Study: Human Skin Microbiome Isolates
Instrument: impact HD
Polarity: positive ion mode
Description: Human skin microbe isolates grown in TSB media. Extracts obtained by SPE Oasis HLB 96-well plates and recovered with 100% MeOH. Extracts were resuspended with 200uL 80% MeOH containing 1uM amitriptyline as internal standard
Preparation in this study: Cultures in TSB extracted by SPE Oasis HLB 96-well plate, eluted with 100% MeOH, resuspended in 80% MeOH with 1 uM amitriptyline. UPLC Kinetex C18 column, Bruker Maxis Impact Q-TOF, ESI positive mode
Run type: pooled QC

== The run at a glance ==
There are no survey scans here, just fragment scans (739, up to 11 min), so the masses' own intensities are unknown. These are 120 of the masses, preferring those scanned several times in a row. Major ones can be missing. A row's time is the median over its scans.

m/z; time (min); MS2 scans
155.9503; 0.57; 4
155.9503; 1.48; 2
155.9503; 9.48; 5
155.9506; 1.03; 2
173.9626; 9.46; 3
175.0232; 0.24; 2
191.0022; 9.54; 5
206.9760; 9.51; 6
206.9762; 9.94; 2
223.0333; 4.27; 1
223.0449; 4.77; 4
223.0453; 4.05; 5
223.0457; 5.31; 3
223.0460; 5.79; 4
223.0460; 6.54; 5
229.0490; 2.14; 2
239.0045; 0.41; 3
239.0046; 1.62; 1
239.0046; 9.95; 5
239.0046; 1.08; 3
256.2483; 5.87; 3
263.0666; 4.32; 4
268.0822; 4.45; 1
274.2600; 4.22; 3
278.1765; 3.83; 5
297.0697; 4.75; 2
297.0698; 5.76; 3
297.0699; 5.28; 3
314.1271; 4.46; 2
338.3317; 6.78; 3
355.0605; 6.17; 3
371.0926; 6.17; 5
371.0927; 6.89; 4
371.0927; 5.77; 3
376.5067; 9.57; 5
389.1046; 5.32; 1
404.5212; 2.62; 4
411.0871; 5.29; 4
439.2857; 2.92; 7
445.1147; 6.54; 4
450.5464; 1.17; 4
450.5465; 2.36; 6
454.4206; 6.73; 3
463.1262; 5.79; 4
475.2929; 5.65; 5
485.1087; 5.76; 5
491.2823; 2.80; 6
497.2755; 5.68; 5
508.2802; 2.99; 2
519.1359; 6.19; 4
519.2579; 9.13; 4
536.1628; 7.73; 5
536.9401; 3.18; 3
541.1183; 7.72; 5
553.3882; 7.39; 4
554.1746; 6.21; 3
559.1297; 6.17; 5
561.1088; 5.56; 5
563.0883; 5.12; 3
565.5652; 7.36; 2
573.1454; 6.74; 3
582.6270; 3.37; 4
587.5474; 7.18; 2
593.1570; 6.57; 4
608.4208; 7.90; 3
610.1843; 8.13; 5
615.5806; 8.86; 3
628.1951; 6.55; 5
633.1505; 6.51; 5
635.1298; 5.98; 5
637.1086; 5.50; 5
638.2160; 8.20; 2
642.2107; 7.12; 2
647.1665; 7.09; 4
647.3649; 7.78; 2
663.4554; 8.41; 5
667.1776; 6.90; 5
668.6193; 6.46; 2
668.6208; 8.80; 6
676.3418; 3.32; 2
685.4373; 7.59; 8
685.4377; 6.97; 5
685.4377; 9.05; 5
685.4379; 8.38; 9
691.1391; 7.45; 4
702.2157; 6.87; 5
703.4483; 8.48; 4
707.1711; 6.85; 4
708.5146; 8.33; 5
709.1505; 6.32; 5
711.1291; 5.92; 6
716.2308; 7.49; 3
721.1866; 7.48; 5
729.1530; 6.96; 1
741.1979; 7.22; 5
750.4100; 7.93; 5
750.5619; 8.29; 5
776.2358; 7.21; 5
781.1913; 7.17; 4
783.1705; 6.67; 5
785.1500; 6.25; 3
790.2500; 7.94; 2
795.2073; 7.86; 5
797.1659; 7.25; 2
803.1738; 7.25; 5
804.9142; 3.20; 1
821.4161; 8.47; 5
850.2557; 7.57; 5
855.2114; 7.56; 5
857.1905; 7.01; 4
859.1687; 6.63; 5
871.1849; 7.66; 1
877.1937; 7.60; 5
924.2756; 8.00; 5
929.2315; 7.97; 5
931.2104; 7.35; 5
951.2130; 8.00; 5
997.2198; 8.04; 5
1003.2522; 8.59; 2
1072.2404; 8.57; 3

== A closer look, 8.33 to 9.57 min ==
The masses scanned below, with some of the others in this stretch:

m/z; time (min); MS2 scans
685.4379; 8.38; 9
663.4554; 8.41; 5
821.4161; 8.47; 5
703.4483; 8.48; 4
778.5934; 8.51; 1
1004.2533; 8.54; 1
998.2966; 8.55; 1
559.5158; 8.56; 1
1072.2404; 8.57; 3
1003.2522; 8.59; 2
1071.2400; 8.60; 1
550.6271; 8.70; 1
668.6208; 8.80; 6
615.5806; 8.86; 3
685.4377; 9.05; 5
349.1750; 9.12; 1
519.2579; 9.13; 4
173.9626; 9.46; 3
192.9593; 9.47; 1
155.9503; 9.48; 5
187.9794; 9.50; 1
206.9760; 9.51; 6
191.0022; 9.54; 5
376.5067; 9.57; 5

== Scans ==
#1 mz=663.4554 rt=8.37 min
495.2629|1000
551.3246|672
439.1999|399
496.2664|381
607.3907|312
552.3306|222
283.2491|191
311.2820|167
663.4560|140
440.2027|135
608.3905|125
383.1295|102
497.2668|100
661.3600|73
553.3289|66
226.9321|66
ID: The ion is C42H64O4P+. This scan alone may not settle the call.

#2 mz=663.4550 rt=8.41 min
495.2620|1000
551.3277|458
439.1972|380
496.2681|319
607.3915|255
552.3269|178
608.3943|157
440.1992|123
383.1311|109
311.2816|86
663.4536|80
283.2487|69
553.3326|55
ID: The ion is C42H64O4P+. This scan alone may not settle the call.

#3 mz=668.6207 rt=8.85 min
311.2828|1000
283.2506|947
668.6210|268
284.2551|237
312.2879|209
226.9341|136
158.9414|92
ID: Tentative composition C41H82NO5+. This spectrum alone may not be enough to confirm it.

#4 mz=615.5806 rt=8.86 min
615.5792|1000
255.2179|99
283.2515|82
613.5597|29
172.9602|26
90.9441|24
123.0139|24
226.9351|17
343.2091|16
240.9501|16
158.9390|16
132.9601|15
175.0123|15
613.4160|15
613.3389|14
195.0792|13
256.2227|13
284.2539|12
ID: Reads as inorganic or metal-containing ion.

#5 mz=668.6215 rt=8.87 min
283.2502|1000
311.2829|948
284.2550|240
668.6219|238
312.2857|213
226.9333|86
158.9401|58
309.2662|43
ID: Tentative formulas, best first: C41H82NO5+ 0.36. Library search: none.

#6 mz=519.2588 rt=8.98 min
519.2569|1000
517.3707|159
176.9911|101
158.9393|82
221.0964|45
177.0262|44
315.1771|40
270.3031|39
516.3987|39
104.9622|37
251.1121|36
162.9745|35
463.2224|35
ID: Tentative composition C27H34F3N4O3+. This scan alone may not settle the call.

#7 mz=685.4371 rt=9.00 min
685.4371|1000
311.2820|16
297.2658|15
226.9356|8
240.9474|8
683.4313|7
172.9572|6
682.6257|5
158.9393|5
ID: Tentative composition C42H63NaO4P+. Another ion of the same compound would help confirm this.

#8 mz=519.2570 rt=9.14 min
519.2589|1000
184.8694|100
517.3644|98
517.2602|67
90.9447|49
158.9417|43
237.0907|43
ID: Tentative composition C26H40NaO9+. This scan alone may not settle the call.

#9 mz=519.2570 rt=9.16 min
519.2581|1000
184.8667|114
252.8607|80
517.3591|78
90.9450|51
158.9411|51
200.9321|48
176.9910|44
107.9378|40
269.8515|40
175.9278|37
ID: Tentative composition C26H40NaO9+. This scan alone may not settle the call.

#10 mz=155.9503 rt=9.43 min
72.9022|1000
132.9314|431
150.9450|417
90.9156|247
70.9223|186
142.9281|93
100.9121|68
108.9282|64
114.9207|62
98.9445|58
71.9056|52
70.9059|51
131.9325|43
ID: Reads as inorganic or metal-containing ion.

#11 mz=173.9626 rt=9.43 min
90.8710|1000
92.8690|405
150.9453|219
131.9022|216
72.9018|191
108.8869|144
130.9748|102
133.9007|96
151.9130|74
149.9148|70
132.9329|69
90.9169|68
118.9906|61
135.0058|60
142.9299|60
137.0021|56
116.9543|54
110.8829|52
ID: Reads as inorganic or metal-containing ion.

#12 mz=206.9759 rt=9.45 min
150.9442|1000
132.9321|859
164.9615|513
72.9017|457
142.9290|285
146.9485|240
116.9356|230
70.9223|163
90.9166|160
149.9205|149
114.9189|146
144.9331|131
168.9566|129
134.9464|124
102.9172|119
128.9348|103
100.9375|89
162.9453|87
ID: Reads as inorganic or metal-containing ion.

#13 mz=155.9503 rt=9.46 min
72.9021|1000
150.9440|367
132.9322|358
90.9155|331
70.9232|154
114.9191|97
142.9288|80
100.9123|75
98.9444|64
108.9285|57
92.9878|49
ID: Reads as inorganic or metal-containing ion.

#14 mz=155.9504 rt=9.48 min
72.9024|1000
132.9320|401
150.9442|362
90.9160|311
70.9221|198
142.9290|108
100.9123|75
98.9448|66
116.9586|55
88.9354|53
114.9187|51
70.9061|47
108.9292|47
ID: Reads as inorganic or metal-containing ion.

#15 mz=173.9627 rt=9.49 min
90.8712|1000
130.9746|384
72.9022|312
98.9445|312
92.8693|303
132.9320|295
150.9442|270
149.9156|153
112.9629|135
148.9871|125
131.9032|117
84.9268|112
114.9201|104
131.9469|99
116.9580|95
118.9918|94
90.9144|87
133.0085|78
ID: Reads as inorganic or metal-containing ion.

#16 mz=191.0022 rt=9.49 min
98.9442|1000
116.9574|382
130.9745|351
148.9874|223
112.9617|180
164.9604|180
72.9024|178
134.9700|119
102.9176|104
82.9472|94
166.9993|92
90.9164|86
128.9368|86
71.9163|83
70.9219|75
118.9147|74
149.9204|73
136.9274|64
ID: Reads as inorganic or metal-containing ion.

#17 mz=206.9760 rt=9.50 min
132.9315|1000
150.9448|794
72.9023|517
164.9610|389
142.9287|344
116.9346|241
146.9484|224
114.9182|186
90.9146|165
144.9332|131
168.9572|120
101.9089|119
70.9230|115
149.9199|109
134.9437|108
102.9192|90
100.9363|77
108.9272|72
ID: Reads as inorganic or metal-containing ion.

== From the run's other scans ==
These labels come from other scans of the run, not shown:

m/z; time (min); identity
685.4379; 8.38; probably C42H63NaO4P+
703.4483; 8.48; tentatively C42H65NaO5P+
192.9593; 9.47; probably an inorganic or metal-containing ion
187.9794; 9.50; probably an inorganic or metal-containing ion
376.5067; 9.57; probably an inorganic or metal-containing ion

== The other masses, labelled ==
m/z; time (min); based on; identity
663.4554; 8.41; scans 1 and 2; probably C42H64O4P+
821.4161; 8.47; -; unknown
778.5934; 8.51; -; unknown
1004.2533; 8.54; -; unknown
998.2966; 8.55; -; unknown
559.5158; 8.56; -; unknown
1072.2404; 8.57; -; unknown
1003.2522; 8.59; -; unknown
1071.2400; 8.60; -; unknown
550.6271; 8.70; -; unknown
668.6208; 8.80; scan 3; tentatively C41H82NO5+
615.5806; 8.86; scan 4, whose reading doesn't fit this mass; unknown
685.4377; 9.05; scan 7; tentatively C42H63NaO4P+
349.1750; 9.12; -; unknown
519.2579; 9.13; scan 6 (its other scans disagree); tentatively C27H34F3N4O3+
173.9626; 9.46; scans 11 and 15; probably an inorganic or metal-containing ion
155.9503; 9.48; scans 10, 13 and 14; probably an inorganic or metal-containing ion
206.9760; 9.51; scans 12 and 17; probably an inorganic or metal-containing ion
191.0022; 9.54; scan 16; probably an inorganic or metal-containing ion